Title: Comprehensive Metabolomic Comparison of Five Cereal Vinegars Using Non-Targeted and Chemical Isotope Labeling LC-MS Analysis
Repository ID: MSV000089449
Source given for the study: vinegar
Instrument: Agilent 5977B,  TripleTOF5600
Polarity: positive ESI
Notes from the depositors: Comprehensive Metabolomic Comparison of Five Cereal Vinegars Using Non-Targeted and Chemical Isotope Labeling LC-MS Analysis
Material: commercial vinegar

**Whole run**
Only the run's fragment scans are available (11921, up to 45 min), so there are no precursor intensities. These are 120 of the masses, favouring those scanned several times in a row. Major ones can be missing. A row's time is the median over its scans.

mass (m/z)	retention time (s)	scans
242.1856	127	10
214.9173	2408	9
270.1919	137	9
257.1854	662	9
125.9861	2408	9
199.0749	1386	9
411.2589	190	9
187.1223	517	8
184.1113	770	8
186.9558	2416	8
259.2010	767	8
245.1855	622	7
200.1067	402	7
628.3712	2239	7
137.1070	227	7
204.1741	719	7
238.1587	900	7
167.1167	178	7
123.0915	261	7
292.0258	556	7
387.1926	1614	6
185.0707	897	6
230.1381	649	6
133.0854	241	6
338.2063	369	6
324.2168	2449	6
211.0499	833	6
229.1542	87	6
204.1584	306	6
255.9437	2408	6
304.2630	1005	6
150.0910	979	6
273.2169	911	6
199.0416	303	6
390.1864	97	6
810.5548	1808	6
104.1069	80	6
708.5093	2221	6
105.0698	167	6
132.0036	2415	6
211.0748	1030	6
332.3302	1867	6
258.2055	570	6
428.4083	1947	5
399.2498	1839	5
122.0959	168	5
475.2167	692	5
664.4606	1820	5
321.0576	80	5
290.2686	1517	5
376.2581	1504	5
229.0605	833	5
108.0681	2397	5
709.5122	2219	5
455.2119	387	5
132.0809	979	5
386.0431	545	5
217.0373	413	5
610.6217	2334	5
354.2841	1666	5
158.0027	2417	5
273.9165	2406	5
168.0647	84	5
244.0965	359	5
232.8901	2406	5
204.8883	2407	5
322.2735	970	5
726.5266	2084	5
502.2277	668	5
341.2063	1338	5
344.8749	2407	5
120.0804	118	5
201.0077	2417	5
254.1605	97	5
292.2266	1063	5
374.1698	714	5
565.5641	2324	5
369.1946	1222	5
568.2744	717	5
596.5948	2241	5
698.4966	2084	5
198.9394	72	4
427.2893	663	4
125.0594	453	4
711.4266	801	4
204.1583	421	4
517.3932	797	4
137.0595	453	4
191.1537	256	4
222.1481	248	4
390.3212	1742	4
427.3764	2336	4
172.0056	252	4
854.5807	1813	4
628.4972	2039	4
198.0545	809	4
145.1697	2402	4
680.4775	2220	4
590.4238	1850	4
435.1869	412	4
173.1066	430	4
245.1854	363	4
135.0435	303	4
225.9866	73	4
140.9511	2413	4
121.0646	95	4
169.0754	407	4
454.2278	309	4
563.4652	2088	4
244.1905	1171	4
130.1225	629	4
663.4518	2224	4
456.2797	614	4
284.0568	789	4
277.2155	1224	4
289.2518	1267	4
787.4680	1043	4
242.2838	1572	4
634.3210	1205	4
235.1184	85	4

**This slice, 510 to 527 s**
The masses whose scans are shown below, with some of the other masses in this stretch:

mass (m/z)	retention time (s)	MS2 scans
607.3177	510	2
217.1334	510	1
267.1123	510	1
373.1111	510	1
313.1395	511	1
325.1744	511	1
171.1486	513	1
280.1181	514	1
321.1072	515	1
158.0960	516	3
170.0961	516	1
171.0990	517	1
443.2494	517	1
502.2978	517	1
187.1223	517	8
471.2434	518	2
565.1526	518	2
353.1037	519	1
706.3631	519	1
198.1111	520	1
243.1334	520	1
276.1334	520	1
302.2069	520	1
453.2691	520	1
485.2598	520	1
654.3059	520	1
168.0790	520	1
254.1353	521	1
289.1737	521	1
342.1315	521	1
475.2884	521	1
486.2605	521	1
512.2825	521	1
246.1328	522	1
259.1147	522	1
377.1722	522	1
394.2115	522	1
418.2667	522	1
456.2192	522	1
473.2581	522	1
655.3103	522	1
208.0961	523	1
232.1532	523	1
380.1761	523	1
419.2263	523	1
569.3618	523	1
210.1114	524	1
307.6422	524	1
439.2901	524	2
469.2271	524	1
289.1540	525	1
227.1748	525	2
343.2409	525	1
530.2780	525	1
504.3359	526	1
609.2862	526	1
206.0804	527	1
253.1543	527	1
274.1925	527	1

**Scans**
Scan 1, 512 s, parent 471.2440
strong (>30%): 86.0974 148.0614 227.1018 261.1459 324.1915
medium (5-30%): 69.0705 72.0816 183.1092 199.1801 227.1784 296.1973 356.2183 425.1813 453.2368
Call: Composition C21H35N4O8+; not identified further. (p = 0.97). Likely class: Polypeptides.
Peak assignments: 69.0705: C5H9+ | 72.0816: C4H10N+ | 86.0974: C5H12N+ | 148.0614: C5H10NO4+ | 183.1092: C4H15N4O4+ | 199.1801: C11H23N2O+ | 227.1018: C10H15N2O4+ | 227.1784: C17H23+ | 261.1459: C11H21N2O5+ | 296.1973: C15H26N3O3+ | 324.1915: C16H26N3O4+ | 356.2183: C17H30N3O5+ | 425.1813: C19H27N3O8+• | 453.2368: C21H33N4O7+ (H2O lost)

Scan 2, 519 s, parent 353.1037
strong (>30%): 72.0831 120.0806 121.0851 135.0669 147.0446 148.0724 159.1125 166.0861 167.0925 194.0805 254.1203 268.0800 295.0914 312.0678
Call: Small ions: 121.0851 C5H13O3+, 120.0806 C8H10N+. Often a marker: 120.0806 (phenylalanine immonium); isomers are possible. No formula scored well. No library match.

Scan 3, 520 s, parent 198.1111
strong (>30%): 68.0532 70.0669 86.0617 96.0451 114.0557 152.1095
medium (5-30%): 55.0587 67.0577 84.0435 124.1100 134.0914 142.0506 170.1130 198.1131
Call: Composition C10H16NO3+; not identified further. This scan alone may not settle the call.

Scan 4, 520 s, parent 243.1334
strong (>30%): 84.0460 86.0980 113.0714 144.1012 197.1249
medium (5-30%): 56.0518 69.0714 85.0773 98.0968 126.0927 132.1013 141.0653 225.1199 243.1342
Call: Tentative composition C11H19N2O4+. This scan alone may not settle the call.

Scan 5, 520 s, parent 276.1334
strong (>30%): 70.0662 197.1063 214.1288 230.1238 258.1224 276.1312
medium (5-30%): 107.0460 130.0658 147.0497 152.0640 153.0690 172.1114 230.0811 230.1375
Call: C14H18N3O3+; most likely C14H17N3O3 as [M+H]+. No structure assigned. (p = 0.87).
Peak assignments: 70.0662: C4H8N+ | 107.0460: C2H7N2O3+ | 130.0658: C9H8N+ | 153.0690: C12H9+ | 172.1114: C12H14N+ | 197.1063: C13H13N2+ (CH5NO3 lost) | 230.0811: C13H12NO3+ (CH6N2 lost) | 258.1224: C14H16N3O2+ (H2O lost) | 276.1312: precursor

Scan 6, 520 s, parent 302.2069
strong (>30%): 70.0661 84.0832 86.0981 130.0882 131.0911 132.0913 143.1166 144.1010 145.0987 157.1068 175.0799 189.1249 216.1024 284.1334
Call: Tentative composition C14H28N3O4+. This spectrum alone may not be enough to confirm it. Much of the strong signal is not assigned to this ion.

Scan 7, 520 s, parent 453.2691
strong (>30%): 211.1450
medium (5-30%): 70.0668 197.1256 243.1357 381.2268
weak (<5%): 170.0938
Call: Tentative composition C22H37N4O6+. (p = 0.68).
Peak assignments: 197.1256: C5H17N4O4+ | 211.1450: C11H19N2O2+ | 243.1357: C11H19N2O4+

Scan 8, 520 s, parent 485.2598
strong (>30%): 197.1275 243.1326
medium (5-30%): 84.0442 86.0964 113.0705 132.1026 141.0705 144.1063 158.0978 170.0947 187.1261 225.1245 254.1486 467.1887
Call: Tentative composition C22H37N4O8+. (p = 0.90).
Peak assignments: 84.0442: C4H6NO+ | 86.0964: C5H12N+ | 113.0705: C5H9N2O+ | 132.1026: C6H14NO2+ | 141.0705: C11H9+ | 197.1275: C10H17N2O2+ | 225.1245: C11H17N2O3+ | 243.1326: C11H19N2O4+ | 254.1486: C12H20N3O3+

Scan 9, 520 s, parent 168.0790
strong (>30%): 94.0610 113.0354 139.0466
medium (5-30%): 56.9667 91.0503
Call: Composition C12H10N+; not identified further. May be an in-source fragment.

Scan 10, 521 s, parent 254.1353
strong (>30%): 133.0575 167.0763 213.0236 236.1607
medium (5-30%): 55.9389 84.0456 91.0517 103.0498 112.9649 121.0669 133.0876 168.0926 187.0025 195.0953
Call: Small ions: 103.0498 C3H7N2O2+, 84.0456 C4H6NO+. Often a marker: 84.0456 (glutamate or glutamine fragment); isomers are possible. No formula scored well. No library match.

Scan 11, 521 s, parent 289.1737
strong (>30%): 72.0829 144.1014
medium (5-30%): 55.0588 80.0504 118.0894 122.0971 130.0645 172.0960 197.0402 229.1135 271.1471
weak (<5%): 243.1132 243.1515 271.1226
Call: Small ions: 122.0971 C8H12N+, 80.0504 C5H6N+. No formula scored well. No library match.

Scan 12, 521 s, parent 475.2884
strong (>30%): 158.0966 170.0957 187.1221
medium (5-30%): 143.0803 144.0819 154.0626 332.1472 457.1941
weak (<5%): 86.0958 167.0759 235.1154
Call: Small ions: 158.0966 C11H12N+, 144.0819 C10H10N+. No formula scored well. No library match.

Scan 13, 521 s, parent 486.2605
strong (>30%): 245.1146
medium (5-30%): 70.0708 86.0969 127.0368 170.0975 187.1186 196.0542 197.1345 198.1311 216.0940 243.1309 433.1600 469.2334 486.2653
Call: Tentative composition C22H37N4O8+. The selected precursor is its M+1 isotope peak. (p = 0.72)

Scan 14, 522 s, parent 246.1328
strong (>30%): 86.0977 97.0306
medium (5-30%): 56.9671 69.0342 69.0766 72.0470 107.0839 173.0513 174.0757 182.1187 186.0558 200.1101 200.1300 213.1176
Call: Tentative composition C11H20NO5+.

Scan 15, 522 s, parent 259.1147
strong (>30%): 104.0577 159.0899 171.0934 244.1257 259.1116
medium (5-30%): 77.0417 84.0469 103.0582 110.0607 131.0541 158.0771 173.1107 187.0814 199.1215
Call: Tentative composition C15H16NO3+. The selected precursor is its M+1 isotope peak.

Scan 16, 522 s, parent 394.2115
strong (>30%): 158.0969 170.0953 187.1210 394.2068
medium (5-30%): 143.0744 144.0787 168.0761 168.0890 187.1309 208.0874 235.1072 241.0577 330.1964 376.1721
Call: Tentative composition C23H28N3O3+. (p = 0.59).
Peak assignments: 158.0969: C11H12N+ | 168.0761: C7H10N3O2+ | 170.0953: C12H12N+ | 208.0874: C13H10N3+ | 235.1072: C12H15N2O3+ | 330.1964: C22H24N3+ (CH2O2 + H2O lost)

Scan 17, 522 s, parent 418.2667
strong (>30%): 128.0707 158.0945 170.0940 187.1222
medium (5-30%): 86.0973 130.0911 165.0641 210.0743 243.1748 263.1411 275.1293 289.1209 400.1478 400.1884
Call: Tentative composition C18H36N5O6+. This spectrum alone may not be enough to confirm it. (p = 0.56).
Peak assignments: 86.0973: C5H12N+ | 128.0707: C6H10NO2+ | 187.1222: C12H15N2+

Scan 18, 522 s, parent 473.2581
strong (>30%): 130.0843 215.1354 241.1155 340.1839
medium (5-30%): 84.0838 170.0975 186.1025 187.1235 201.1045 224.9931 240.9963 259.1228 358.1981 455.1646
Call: Small ions: 170.0975 C12H12N+. No formula scored well. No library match.

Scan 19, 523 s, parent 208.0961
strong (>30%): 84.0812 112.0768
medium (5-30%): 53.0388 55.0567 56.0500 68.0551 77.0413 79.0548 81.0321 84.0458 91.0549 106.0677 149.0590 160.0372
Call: C11H14NO3+; most likely C11H13NO3 as [M+H]+. No structure assigned. (p = 0.72).
Peak assignments: 53.0388: C4H5+ | 56.0500: C3H6N+ | 79.0548: C6H7+ | 84.0812: C5H10N+ | 91.0549: C7H7+ | 112.0768: C6H10NO+ (C5H4O2 lost) | 149.0590: C9H9O2+ (C2H5NO lost)
Ranked candidates for C11H13NO3 [M+H]+: 1-[2-(furan-2-yl)-2-oxoethyl]piperidin-2-one, O=C(CN1CCCCC1=O)c1ccco1 0.49 | other 0.51

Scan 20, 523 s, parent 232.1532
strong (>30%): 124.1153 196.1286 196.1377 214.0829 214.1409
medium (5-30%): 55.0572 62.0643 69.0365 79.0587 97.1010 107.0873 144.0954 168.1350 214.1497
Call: Tentative composition C11H22NO4+. Much of the strong signal is not assigned to this ion.

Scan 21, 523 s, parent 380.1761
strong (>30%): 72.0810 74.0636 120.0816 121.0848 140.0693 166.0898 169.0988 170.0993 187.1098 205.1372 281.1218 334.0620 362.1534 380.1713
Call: Small ions: 120.0816 C8H10N+, 72.0810 C4H10N+. Often a marker: 120.0816 (phenylalanine immonium); isomers are possible. No formula scored well. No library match.

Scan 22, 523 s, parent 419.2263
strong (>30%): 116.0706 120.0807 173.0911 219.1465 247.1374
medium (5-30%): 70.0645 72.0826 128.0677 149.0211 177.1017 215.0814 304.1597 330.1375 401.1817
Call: Small ions: 120.0807 C8H10N+, 116.0706 C5H10NO2+, 70.0645 C4H8N+. Often a marker: 120.0807 (phenylalanine immonium), 70.0645 (proline immonium); isomers are possible. No formula scored well. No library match.

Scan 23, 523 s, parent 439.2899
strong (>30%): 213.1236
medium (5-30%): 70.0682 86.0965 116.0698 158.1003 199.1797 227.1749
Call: C22H39N4O5+; most likely C22H38N4O5 as [M+H]+. No structure assigned. (p = 0.97). Likely class: Polypeptides.
Peak assignments: 86.0965: C5H12N+ | 116.0698: C5H10NO2+ | 199.1797: C11H23N2O+ | 213.1236: C10H17N2O3+ | 227.1749: C12H23N2O2+
Ranked candidates for C22H38N4O5 [M+H]+: CCC(C)C(N)C(=O)NC(CC(C)C)C(=O)N1CCCC1C(=O)N1CCCC1C(=O)O 0.06 | CCC(C)C(NC(=O)C(N)CC(C)C)C(=O)N1CCCC1C(=O)N1CCCC1C(=O)O (in silico) 0.04 | CCC(C)C(N)C(=O)NC(C(=O)N1CCCC1C(=O)N1CCCC1C(=O)O)C(C)CC (in silico) 0.03 | CC(C)CC(N)C(=O)NC(CC(C)C)C(=O)N1CCCC1C(=O)N1CCCC1C(=O)O (in silico) 0.03 | other 0.84

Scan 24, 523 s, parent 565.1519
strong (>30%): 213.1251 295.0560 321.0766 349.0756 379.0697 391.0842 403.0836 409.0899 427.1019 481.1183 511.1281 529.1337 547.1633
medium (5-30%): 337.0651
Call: Tentative composition C26H29O14+. This scan alone may not settle the call.

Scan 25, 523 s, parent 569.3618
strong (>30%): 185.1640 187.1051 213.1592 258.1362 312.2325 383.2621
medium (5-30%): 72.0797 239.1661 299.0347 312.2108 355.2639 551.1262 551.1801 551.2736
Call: C27H49N6O7+; most likely C27H48N6O7 as [M+H]+. No structure assigned. (p = 0.94). Likely class: Polypeptides.
Peak assignments: 72.0797: C4H10N+ | 185.1640: C10H21N2O+ | 213.1592: C11H21N2O2+ | 239.1661: C14H23O3+ | 258.1362: C13H16N5O+ | 312.2325: C21H30NO+ | 383.2621: C14H35N6O6+

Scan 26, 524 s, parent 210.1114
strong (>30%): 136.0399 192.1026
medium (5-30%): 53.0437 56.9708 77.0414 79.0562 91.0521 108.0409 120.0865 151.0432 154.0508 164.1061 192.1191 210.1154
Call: Neutral losses: H2O to 192.1026, CH2O2 to 164.1061. Formula candidates: C11H16NO3+, score 0.91. The first would be C11H15NO3 as [M+H]+. Under C11H16NO3+: assigned product ions: 192.1026 C11H14NO2+, 164.1061 C10H14NO+, 154.0508 C7H8NO3+, 136.0399 C7H6NO2+. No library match.

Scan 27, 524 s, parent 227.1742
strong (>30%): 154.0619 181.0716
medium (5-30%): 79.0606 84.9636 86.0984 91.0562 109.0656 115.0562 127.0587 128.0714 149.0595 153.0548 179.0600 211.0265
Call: Small ions: 128.0714 C6H10NO2+. No formula scored well. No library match.

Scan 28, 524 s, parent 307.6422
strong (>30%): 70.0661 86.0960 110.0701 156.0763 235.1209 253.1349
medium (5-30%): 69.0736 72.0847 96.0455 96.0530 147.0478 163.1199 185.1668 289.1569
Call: Small ions: 96.0455 C5H6NO+, 86.0960 C5H12N+, 70.0661 C4H8N+. Often a marker: 86.0960 (leucine or isoleucine immonium), 70.0661 (proline immonium); isomers are possible. No formula scored well. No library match.

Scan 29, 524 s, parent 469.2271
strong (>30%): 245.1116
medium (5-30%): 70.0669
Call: C21H33N4O8+; most likely C21H32N4O8 as [M+H]+. No structure assigned. (p = 0.98). Likely class: Polypeptides.
Peak assignments: 245.1116: C10H17N2O5+
Ranked candidates for C21H32N4O8 [M+H]+: CCC(C)C(NC(=O)C1CCC(=O)N1)C(=O)N1CCCC1C(=O)NC(CCC(=O)O)C(=O)O (in silico) 0.14 | other 0.86

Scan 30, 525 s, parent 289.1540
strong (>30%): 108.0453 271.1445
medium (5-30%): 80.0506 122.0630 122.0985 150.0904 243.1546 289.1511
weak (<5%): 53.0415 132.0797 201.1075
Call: Neutral losses: H2O to 271.1445. Formula candidates: C16H21N2O3+, score 0.93. The first would be C16H20N2O3 as [M+H]+. Under C16H21N2O3+: peaks explained: 271.1445 C16H19N2O2+, 150.0904 C9H12NO+, 108.0453 C6H6NO+, 80.0506 C5H6N+. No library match.

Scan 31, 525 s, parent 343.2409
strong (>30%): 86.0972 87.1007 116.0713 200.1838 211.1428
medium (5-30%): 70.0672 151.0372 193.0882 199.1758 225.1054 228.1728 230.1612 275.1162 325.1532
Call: Small ions: 116.0713 C5H10NO2+, 86.0972 C5H12N+. Often a marker: 86.0972 (leucine or isoleucine immonium); isomers are possible. No formula scored well. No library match.

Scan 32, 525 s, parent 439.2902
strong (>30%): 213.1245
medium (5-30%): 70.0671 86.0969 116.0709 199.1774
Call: C22H39N4O5+; most likely C22H38N4O5 as [M+H]+. No structure assigned. (p = 0.97). Likely class: Polypeptides.
Peak assignments: 86.0969: C5H12N+ | 116.0709: C5H10NO2+ | 213.1245: C10H17N2O3+
Ranked candidates for C22H38N4O5 [M+H]+: CCC(C)C(N)C(=O)NC(CC(C)C)C(=O)N1CCCC1C(=O)N1CCCC1C(=O)O 0.06 | CCC(C)C(NC(=O)C(N)CC(C)C)C(=O)N1CCCC1C(=O)N1CCCC1C(=O)O (in silico) 0.04 | CCC(C)C(N)C(=O)NC(C(=O)N1CCCC1C(=O)N1CCCC1C(=O)O)C(C)CC (in silico) 0.03 | CC(C)CC(N)C(=O)NC(CC(C)C)C(=O)N1CCCC1C(=O)N1CCCC1C(=O)O (in silico) 0.03 | other 0.84

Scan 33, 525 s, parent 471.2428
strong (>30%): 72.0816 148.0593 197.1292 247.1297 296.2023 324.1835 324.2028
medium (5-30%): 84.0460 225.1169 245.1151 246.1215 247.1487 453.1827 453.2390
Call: Tentative composition C21H35N4O8+. This spectrum alone may not be enough to confirm it. (p = 0.59).
Peak assignments: 72.0816: C4H10N+ | 197.1292: C10H17N2O2+ | 245.1151: C10H17N2O5+ | 247.1297: C10H19N2O5+ | 247.1487: C19H19+ | 296.2023: C20H26NO+ | 324.1835: C20H24N2O2+• | 324.2028: C14H30NO7+

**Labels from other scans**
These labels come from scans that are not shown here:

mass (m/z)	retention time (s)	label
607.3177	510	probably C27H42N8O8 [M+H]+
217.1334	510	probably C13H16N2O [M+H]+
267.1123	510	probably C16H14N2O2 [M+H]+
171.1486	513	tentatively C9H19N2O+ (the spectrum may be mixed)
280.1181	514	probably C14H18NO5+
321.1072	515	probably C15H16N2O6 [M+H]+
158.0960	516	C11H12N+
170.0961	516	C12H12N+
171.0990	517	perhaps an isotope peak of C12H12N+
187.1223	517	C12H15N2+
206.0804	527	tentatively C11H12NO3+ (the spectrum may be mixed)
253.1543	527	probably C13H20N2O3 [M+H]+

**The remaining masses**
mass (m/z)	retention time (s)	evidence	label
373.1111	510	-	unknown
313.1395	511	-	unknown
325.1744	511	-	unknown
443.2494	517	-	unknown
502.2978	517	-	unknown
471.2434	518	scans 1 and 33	C21H35N4O8+
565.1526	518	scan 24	tentatively C26H29O14+
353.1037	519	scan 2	unknown
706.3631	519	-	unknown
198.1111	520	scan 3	probably C10H16NO3+
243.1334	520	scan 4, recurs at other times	tentatively C11H19N2O4+ (perhaps background, or a peak's tail)
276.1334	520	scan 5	probably C14H17N3O3 [M+H]+
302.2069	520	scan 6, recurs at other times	tentatively C14H28N3O4+ (the spectrum may be mixed) (perhaps background, or a peak's tail)
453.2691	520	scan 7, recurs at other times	tentatively C22H37N4O6+ (perhaps background, or a peak's tail)
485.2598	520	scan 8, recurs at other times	tentatively C22H37N4O8+ (perhaps background, or a peak's tail)
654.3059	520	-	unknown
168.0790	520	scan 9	probably C12H10N+
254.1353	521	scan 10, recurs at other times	unknown (perhaps background, or a peak's tail)
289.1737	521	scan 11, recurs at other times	unknown (perhaps background, or a peak's tail)
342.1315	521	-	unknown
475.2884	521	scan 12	unknown
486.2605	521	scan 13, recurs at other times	perhaps an isotope peak of C22H37N4O8+ (perhaps background, or a peak's tail)
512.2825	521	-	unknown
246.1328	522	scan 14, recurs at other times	tentatively C11H20NO5+ (perhaps background, or a peak's tail)
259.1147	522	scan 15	perhaps an isotope peak of C15H16NO3+
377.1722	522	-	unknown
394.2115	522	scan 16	tentatively C23H28N3O3+
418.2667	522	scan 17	tentatively C18H36N5O6+
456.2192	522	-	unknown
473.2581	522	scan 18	unknown
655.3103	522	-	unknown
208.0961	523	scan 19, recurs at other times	probably C11H13NO3 [M+H]+ (perhaps background, or a peak's tail)
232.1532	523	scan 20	tentatively C11H22NO4+ (the spectrum may be mixed)
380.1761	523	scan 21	unknown
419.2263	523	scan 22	unknown
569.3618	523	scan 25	probably C27H48N6O7 [M+H]+
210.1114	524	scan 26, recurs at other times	unknown (perhaps background, or a peak's tail)
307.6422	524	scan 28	unknown
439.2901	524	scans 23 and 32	probably C22H38N4O5 [M+H]+
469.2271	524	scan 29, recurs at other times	probably C21H32N4O8 [M+H]+ (perhaps background, or a peak's tail)
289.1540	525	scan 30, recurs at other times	unknown (perhaps background, or a peak's tail)
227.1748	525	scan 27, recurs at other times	unknown (perhaps background, or a peak's tail)
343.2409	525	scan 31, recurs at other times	unknown (perhaps background, or a peak's tail)
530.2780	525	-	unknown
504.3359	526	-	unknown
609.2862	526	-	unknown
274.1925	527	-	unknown